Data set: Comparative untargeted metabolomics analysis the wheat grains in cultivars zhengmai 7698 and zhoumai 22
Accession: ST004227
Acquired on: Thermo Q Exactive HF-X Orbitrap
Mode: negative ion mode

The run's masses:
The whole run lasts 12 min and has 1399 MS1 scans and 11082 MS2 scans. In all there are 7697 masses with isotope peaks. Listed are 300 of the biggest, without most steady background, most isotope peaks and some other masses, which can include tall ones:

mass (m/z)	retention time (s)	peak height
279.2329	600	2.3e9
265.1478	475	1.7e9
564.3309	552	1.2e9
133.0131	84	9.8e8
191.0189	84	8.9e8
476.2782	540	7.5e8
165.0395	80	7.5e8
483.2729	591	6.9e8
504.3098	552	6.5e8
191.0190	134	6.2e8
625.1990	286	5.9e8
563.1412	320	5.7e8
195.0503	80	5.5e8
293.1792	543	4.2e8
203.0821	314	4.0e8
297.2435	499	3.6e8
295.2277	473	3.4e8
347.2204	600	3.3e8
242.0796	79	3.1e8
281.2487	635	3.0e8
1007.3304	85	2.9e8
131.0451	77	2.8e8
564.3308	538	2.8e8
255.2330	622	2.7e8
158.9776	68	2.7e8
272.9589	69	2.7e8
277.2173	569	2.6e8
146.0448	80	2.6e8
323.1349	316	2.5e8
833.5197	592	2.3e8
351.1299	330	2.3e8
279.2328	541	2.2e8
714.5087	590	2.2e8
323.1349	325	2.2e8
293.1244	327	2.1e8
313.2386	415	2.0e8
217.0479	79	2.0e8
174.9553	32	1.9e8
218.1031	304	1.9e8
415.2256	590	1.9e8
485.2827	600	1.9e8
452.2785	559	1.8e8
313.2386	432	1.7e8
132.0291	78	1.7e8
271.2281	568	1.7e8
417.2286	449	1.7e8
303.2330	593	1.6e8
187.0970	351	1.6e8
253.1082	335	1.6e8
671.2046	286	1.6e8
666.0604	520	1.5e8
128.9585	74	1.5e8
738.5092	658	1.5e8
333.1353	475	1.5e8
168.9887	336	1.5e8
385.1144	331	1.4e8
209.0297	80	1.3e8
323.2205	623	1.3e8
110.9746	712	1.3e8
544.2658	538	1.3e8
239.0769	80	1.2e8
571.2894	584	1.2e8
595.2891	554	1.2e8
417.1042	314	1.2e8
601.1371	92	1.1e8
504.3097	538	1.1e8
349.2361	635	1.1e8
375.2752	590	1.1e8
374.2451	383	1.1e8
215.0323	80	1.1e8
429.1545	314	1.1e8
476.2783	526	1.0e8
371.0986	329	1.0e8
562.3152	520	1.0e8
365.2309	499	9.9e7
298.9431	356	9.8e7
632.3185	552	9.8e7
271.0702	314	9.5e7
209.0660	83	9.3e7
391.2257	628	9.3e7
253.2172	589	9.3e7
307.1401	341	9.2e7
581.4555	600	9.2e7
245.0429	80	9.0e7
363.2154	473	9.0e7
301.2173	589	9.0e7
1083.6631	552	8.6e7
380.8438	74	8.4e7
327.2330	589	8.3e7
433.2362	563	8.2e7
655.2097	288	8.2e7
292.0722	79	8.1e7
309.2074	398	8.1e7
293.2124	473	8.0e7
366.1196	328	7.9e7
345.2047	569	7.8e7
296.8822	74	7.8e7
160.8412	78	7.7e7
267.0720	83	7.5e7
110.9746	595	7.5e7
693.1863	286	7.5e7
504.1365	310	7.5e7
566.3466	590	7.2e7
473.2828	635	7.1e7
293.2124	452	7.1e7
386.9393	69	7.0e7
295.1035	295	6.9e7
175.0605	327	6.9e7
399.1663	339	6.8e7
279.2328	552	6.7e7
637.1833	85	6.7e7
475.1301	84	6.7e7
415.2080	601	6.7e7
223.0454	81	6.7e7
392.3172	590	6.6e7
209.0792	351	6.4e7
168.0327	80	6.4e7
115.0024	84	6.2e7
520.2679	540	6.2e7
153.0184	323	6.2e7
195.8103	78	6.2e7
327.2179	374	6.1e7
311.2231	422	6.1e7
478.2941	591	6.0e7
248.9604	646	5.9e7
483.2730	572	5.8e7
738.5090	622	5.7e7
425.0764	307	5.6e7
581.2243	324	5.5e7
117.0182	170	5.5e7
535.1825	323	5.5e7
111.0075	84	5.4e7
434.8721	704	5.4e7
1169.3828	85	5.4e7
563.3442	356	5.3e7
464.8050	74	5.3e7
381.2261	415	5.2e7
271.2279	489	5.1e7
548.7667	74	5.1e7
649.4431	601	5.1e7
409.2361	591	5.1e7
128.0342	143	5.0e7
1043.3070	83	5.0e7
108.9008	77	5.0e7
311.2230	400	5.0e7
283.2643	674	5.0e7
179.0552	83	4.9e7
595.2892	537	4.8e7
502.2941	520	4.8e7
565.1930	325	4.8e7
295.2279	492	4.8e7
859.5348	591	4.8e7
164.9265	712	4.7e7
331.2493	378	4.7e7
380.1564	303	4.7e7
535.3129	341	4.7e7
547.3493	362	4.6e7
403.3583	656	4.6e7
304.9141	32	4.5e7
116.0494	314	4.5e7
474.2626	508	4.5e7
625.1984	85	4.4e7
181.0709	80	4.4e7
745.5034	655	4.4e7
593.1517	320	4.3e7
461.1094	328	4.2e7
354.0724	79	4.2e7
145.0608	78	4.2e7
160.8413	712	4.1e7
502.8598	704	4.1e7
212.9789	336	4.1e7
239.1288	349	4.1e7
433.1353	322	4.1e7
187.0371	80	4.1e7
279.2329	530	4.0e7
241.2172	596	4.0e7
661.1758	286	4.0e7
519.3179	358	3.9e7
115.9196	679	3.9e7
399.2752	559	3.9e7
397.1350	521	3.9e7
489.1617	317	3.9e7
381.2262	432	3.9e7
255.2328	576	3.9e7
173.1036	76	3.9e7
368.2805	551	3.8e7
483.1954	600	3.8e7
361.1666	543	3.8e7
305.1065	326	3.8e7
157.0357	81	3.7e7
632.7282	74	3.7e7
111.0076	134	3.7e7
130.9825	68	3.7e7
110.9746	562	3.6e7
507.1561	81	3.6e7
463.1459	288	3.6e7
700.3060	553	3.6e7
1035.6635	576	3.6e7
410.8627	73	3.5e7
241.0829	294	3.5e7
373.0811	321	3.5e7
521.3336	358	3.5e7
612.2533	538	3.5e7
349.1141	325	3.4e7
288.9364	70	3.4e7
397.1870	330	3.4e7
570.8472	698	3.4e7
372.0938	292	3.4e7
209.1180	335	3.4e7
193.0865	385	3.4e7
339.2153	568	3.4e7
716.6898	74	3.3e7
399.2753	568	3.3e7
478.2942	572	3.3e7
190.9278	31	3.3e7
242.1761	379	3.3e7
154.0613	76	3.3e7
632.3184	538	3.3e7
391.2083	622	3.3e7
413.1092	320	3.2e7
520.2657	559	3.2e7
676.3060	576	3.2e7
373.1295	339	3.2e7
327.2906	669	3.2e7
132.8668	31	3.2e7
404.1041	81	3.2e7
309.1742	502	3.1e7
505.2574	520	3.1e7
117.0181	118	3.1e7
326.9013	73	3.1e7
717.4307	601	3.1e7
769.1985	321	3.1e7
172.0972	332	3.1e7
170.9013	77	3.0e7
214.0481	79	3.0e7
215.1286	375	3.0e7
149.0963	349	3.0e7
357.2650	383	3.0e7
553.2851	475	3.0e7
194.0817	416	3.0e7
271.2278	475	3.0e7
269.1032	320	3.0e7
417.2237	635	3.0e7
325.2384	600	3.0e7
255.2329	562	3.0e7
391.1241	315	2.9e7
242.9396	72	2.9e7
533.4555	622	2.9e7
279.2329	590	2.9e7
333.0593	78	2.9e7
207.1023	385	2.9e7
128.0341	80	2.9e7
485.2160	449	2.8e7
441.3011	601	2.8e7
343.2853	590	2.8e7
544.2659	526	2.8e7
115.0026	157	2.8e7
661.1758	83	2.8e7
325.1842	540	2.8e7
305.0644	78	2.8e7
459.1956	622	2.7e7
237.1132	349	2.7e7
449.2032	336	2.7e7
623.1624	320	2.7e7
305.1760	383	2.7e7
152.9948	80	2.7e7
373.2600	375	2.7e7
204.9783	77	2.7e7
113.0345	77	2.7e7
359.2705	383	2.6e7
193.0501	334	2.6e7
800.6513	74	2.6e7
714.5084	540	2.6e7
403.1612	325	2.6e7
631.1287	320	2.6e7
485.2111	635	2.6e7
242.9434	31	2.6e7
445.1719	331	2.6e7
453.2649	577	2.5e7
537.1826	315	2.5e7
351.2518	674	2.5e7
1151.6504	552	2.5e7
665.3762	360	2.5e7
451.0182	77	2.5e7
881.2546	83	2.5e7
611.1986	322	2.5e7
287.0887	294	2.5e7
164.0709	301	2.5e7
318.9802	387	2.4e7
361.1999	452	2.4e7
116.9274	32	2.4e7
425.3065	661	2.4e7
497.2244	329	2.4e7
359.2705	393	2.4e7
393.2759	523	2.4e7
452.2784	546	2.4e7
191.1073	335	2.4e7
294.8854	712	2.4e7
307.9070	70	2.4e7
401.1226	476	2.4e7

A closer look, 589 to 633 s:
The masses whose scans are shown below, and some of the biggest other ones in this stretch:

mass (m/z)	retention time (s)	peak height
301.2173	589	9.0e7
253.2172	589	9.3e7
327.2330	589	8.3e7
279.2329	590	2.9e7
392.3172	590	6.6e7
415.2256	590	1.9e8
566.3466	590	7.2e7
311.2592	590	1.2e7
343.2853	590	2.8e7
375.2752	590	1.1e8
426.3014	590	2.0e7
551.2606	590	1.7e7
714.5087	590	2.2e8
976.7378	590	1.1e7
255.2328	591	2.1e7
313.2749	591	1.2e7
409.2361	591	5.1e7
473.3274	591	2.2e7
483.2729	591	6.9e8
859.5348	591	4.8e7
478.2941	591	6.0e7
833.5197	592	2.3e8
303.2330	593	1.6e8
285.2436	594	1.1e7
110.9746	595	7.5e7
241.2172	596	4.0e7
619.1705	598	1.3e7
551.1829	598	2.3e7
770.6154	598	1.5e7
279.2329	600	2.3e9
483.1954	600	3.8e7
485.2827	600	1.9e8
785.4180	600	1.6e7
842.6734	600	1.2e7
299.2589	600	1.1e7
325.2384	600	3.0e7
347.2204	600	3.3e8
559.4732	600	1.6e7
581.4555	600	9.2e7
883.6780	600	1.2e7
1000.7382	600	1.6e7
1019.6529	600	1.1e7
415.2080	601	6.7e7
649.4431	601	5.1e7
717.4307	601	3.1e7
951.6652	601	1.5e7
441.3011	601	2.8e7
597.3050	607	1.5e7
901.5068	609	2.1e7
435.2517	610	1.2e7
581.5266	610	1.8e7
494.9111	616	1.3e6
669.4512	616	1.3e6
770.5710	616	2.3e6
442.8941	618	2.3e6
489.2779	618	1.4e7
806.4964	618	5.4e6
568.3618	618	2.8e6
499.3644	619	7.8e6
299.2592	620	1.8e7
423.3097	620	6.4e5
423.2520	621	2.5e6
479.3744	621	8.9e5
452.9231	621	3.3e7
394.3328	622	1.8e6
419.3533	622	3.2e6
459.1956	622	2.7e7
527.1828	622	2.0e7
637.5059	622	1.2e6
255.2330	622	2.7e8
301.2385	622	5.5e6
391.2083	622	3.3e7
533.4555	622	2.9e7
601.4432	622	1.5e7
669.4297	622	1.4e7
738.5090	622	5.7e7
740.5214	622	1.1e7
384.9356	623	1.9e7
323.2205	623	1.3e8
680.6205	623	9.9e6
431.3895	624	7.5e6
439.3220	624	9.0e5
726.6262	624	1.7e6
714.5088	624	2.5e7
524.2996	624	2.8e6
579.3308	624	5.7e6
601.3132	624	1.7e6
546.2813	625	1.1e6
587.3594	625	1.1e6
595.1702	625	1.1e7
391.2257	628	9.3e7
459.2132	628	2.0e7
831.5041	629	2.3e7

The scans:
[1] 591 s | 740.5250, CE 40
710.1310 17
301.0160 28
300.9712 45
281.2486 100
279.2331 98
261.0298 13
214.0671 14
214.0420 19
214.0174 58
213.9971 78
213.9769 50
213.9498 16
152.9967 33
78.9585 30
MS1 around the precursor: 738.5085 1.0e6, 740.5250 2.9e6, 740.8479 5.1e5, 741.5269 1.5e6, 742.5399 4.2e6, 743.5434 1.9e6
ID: Tentative composition C41H75NO8P-.

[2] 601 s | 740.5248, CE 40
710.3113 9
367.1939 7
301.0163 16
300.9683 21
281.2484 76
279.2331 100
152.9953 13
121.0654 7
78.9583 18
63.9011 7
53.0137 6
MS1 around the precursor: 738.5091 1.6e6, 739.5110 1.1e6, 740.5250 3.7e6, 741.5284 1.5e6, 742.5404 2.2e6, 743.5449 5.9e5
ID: The ion is C41H75NO8P-.

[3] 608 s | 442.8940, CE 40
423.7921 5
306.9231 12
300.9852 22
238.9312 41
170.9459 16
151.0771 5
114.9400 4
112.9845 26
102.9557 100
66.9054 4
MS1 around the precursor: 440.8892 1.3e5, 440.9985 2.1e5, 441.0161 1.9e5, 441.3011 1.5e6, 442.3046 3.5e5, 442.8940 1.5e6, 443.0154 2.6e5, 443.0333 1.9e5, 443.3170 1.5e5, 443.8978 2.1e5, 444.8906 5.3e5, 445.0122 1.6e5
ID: Reads as inorganic or metal-containing ion. Confidence 0.80.

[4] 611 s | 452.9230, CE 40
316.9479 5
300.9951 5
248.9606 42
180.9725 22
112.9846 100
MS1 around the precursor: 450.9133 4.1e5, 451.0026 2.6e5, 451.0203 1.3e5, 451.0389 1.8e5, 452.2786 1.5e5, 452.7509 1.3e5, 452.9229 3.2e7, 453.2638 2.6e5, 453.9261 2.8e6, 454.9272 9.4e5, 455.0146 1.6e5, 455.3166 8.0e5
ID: Reads as inorganic or metal-containing ion. Confidence 0.80.

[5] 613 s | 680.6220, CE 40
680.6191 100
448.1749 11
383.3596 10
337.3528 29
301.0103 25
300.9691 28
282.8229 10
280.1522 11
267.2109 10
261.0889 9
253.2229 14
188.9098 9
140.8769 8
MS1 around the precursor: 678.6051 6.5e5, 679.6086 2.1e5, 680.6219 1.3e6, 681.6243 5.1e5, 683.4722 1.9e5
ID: Tentative composition C42H82NO5-. A better scan would help confirm this. Much of the strong signal is not assigned to this ion.

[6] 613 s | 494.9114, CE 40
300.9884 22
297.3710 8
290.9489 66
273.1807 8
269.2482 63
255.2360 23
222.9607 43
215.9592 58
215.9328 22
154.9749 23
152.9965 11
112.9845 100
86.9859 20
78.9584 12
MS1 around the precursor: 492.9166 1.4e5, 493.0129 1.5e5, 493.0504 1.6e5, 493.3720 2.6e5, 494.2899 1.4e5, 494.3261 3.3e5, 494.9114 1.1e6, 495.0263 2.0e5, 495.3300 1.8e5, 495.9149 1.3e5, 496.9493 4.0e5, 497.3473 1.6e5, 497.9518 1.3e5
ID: Reads as inorganic or metal-containing ion. Confidence 0.80.

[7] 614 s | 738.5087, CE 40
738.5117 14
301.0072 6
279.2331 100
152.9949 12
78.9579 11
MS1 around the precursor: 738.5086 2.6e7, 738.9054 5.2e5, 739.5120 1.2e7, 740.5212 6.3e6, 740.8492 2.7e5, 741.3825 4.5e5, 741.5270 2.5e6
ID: Tentative composition C41H73NO8P-. A better scan would help confirm this.

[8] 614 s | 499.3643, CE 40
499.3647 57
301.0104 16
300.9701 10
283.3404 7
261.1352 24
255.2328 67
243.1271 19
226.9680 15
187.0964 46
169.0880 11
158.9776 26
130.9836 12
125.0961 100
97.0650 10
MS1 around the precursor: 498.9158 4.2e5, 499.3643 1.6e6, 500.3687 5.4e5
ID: Unassigned.

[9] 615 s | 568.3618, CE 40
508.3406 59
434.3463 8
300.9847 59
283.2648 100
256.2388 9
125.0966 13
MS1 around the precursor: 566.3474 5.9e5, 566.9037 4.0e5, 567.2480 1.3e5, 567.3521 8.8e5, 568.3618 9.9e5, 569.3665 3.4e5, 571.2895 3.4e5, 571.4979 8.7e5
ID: The ion is C27H55NO9P-.

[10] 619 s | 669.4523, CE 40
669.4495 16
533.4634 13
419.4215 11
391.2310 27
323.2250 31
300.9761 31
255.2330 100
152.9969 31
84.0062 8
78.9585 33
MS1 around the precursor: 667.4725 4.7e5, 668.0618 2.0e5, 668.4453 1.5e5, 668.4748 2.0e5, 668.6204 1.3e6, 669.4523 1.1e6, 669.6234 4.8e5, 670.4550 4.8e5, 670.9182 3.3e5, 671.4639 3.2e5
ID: The ion is C37H66O8P-.

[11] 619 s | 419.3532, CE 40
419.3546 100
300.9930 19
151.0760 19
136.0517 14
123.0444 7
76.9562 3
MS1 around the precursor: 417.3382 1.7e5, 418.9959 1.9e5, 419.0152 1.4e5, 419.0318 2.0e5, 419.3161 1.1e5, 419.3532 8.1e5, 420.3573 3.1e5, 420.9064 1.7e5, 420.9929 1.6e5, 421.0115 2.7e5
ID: No annotation.

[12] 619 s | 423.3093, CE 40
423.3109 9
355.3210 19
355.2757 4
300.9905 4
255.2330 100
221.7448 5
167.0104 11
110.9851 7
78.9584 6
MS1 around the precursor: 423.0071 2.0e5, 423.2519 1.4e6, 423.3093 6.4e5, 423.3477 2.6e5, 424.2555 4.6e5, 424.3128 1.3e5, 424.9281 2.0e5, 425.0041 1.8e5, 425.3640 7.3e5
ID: Tentative composition C23H44NaO5-. This ion alone may not settle the call. The spectrum may be mixed.

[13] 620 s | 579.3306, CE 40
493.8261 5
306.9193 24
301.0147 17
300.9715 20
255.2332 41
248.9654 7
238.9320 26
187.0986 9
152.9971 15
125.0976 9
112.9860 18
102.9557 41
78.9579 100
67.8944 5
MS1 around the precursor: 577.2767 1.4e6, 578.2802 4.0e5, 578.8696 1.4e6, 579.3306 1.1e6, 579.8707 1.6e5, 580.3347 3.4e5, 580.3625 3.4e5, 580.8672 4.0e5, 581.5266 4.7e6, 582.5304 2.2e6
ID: Tentatively the lipid PA 25:1;O2 (C28H53O10P, [M-H]-). The spectrum may be mixed.

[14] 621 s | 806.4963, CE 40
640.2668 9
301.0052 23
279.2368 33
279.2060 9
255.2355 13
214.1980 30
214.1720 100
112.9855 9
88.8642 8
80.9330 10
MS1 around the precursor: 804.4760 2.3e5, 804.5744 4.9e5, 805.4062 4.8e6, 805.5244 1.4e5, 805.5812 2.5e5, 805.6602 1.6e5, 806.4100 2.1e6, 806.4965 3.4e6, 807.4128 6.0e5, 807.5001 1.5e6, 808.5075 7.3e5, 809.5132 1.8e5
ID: Tentative composition C42H74NNaO10P-. This ion alone may not settle the call. Confidence 0.63.
Annotated peaks:
  112.9855: C2H2NaO4-

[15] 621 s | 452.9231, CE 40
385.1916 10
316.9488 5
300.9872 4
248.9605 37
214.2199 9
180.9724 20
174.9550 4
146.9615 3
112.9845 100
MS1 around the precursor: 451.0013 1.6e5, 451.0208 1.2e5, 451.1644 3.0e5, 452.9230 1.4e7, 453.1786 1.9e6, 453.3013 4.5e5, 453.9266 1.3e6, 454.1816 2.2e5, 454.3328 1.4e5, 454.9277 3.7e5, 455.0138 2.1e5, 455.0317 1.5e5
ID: Reads as inorganic or metal-containing ion. Confidence 0.80.

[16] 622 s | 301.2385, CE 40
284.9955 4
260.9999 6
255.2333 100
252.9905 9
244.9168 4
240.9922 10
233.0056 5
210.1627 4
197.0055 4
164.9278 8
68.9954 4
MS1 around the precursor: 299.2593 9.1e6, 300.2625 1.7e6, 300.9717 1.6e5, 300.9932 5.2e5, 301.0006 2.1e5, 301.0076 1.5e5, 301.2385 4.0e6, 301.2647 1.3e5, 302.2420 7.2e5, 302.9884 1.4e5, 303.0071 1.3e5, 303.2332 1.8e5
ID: The ion is C17H33O4-.

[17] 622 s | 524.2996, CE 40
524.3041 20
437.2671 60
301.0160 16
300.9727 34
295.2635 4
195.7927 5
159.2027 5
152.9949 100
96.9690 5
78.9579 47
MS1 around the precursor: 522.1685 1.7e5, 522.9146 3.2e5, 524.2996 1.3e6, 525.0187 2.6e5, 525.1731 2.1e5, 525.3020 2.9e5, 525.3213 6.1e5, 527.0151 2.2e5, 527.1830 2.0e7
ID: Probably LPS 18:0, C24H48NO9P, as [M-H]-. Confidence 0.84.
Annotated peaks:
  78.9579: O3P-
  96.9690: H2O4P-
  152.9949: C3H6O5P-
  295.2635: C19H35O2-

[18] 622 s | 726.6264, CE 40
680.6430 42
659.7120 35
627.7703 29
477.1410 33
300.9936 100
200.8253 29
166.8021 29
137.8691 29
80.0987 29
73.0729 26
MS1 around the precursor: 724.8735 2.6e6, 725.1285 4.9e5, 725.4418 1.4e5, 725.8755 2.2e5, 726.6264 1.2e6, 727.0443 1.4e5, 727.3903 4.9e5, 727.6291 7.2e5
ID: Tentative composition C43H84NO7-. This ion alone may not settle the call. Much of the strong signal is not assigned to this ion.

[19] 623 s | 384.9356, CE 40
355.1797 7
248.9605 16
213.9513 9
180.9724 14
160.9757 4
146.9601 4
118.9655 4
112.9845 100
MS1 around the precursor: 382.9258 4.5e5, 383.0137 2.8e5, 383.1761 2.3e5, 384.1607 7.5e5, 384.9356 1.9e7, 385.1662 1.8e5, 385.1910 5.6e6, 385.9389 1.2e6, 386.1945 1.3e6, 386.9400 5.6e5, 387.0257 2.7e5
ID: Likely salt cluster ion: C6O6F9Na2-. Confidence 0.96.

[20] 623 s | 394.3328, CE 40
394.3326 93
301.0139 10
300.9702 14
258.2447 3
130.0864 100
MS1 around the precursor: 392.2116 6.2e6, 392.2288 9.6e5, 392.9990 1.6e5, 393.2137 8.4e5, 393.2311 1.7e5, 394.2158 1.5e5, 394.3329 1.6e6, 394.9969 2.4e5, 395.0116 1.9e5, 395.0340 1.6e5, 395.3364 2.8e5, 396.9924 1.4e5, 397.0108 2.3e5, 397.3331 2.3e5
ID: Tentatively the lipid FA 18:1 amide of leucine (C24H45NO3, [M-H]-). Confidence 0.62.
Annotated peaks:
  130.0864: C6H12NO2-
  394.3326: C24H44NO3- (precursor)

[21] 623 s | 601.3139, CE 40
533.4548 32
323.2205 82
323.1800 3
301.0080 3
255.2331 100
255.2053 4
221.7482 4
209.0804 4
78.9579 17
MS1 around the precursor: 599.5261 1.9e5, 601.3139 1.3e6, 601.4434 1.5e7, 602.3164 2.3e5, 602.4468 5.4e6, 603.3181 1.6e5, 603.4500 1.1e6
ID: Comes out with scan 13, and together they fit one molecule, C28H53O10P, as [M-H]- there and [M+Na-2H]- here. The ion is then C28H51NaO10P-.

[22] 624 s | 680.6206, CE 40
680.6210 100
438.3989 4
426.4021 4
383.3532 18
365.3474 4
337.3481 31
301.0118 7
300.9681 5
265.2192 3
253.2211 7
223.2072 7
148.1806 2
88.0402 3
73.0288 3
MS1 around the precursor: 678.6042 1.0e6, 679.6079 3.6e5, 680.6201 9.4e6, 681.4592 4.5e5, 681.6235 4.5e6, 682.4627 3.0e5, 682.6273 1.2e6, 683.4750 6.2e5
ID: No confident match or formula.

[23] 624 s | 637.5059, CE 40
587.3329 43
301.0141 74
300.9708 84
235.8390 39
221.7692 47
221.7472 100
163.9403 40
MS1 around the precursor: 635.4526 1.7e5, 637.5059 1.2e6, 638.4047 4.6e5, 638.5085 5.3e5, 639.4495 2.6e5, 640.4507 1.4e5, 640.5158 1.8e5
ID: Reads as inorganic or metal-containing ion. Confidence 0.65.

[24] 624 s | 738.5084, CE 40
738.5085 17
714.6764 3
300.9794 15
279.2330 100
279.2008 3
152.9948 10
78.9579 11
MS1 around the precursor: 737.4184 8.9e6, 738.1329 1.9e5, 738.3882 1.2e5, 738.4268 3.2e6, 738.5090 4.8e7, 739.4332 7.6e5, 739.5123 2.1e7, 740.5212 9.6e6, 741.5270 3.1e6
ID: Tentative composition C41H73NO8P-. A better scan would help confirm this.

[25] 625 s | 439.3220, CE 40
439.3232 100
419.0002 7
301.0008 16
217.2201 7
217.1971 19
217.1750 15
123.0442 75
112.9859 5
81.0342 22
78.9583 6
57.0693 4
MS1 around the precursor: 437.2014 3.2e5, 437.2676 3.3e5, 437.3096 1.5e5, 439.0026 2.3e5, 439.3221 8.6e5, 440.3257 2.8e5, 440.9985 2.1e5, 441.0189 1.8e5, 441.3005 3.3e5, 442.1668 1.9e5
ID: Candidate ion formulas, none certain: C29H43O3- 0.45.

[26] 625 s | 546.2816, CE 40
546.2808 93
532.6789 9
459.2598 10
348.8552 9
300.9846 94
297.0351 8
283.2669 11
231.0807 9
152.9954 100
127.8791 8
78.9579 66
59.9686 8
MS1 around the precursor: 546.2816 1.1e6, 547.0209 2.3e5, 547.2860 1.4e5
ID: Elutes with scan 17, and the two masses fit one molecule, C24H48NO9P, as [M-H]- there and [M+Na-2H]- here. Without that clue: Tentatively the lipid LPS 20:3 (C26H46NO9P, [M-H]-). A better scan would help confirm this. Confidence 0.73.
Annotated peaks:
  78.9579: O3P-
  152.9954: C3H6O5P-
  231.0807: C17H11O-
  459.2598: C26H37NO6-•
  546.2808: C26H45NO9P- (precursor)

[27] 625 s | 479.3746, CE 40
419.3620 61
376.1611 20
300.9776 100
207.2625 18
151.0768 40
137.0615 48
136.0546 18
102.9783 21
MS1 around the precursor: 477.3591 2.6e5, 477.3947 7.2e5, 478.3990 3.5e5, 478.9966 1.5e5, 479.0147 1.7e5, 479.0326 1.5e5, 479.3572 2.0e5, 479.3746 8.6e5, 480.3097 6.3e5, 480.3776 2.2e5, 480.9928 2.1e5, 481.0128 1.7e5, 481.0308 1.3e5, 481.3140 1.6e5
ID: Tentative composition C29H51O5-. This ion alone may not settle the call. Much of the strong signal is not assigned to this ion.

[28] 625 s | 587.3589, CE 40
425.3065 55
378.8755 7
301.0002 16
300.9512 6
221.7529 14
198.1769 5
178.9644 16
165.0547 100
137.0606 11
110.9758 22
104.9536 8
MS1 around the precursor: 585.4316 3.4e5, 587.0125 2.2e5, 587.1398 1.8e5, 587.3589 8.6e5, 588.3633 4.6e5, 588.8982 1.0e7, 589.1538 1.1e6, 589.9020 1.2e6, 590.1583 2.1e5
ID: C34H51O8-; most likely C34H52O8 as [M-H]-. No structure assigned.

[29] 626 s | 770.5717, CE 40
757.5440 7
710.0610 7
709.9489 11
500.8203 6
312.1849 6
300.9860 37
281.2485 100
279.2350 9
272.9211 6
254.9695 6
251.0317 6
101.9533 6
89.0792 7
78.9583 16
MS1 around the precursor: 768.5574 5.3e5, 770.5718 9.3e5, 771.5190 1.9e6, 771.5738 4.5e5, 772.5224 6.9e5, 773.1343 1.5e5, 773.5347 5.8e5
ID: Tentative composition C43H81NO8P-.

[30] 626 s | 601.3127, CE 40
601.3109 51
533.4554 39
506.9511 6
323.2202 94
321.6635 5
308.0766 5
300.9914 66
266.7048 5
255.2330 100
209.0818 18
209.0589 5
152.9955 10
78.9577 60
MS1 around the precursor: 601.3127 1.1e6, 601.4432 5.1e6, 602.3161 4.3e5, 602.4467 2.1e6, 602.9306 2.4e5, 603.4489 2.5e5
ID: Elutes with scan 13, and the two masses fit one molecule, C28H53O10P, as [M-H]- there and [M+Na-2H]- here. That would make the ion C28H51NaO10P-.

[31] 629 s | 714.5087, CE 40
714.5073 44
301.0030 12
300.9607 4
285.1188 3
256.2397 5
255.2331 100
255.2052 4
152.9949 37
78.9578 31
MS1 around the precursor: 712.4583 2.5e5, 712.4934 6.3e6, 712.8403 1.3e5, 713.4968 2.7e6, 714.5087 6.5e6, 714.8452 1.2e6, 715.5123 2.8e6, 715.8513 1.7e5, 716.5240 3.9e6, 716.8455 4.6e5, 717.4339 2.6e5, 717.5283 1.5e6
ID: The ion is C39H73NO8P-. A better scan would help confirm this.

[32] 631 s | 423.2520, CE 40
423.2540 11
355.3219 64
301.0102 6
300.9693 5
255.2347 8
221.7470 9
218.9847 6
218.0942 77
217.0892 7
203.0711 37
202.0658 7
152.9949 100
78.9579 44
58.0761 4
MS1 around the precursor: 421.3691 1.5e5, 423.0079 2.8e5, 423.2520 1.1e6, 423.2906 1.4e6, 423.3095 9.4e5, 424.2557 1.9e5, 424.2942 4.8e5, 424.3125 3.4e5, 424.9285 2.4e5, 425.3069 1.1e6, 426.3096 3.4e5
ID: Tentatively the lipid LPA 17:0 (C20H41O7P, [M-H]-). Confidence 0.67. The spectrum may be mixed.
Annotated peaks:
  78.9579: O3P-
  152.9949: C3H6O5P-
  203.0711: C12H11O3-
  218.0942: C13H14O3-•
  423.2540: C20H40O7P- (precursor)

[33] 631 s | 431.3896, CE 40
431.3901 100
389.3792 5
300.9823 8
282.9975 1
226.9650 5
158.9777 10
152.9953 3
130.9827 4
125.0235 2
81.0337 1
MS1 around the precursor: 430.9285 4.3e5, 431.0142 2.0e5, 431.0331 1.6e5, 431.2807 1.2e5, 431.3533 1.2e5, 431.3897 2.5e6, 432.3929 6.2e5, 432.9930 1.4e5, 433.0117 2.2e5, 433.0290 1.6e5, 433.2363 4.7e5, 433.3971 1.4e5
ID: No annotation.

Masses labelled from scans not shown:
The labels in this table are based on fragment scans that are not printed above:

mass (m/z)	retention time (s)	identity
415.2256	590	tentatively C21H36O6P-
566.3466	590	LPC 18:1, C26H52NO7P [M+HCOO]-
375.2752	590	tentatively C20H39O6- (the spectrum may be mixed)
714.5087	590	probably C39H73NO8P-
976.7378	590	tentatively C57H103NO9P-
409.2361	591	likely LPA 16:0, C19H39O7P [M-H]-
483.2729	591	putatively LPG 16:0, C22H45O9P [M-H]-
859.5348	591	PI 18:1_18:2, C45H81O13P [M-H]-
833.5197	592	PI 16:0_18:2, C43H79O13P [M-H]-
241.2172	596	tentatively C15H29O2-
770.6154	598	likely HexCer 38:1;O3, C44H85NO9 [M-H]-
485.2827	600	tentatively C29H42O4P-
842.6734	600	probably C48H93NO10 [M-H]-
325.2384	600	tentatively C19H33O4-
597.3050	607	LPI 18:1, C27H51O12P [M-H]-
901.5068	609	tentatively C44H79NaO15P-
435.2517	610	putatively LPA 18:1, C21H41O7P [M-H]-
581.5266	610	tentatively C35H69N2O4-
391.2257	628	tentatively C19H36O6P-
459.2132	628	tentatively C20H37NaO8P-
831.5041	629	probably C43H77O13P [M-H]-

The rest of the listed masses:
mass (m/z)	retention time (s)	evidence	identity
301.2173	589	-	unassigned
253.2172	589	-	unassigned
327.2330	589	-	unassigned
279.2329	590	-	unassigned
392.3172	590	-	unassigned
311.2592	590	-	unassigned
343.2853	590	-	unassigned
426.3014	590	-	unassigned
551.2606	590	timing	probably [M-H+HCOONa]- of the molecule that gives 483.2729 (putatively LPG 16:0)
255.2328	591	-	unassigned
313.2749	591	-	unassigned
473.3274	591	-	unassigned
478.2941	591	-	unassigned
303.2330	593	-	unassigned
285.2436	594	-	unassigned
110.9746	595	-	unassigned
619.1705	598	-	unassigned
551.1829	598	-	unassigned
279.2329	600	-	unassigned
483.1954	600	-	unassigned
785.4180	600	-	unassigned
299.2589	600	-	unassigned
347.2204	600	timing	probably [M-H+HCOONa]- of the molecule that gives 325.2384 (tentatively C18H32O2)
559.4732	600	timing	probably [2M-H]- of the molecule that gives 325.2384 (tentatively C18H32O2)
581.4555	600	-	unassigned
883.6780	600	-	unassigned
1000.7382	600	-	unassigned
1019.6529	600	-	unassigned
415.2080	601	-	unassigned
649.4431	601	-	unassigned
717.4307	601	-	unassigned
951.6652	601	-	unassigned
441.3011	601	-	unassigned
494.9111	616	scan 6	probably an inorganic or metal-containing ion
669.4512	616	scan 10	probably C37H66O8P-
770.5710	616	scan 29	tentatively C43H81NO8P-
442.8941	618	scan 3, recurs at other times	probably an inorganic or metal-containing ion (perhaps background, or a peak's tail)
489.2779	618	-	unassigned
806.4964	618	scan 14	tentatively C42H74NNaO10P-
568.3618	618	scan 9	probably C27H55NO9P-
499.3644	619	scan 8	unassigned
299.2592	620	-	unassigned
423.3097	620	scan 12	tentatively C23H44NaO5- (the spectrum may be mixed)
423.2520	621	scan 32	tentatively LPA 17:0, C20H41O7P [M-H]- (the spectrum may be mixed)
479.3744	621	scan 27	tentatively C29H51O5- (the spectrum may be mixed)
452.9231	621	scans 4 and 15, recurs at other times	probably an inorganic or metal-containing ion (perhaps background, or a peak's tail)
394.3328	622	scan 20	tentatively FA 18:1 amide of leucine, C24H45NO3 [M-H]-
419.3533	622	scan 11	unassigned
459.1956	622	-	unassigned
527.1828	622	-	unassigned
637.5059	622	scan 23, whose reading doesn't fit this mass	unassigned
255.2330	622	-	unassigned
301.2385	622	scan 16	probably C17H33O4-
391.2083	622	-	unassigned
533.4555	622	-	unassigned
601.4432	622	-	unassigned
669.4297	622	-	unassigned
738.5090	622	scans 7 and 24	tentatively C41H73NO8P-
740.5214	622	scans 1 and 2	tentatively C41H75NO8P-
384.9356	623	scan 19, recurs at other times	probably a salt cluster ion (perhaps background, or a peak's tail)
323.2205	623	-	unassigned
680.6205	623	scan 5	tentatively C42H82NO5- (the spectrum may be mixed)
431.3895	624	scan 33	unassigned
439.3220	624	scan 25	unassigned
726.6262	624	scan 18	tentatively C43H84NO7- (the spectrum may be mixed)
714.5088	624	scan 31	probably C39H73NO8P-
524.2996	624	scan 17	likely LPS 18:0, C24H48NO9P [M-H]-
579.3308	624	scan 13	tentatively PA 25:1;O2, C28H53O10P [M-H]- (the spectrum may be mixed)
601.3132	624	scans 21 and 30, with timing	probably [M+Na-2H]- of the molecule that gives 579.3308 (tentatively PA 25:1;O2)
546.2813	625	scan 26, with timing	tentatively LPS 20:3, C26H46NO9P [M-H]-, though it may just be [M+Na-2H]- of the molecule that gives 524.2996 (likely LPS 18:0)
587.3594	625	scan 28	probably C34H52O8 [M-H]-
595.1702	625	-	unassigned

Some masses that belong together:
- At 591 s, 2 masses probably come from one molecule, putatively LPG 16:0 (C22H45O9P): 483.2729 [M-H]- and 551.2606 [M-H+HCOONa]-.
- At 600 s, 3 masses probably come from one molecule, C18H32O2: 325.2384 [M+HCOO]-, 347.2204 [M-H+HCOONa]- and 559.4732 [2M-H]-.
- At 624 s, 2 masses probably come from one molecule, tentatively PA 25:1;O2 (C28H53O10P): 579.3308 [M-H]- and 601.3132 [M+Na-2H]-.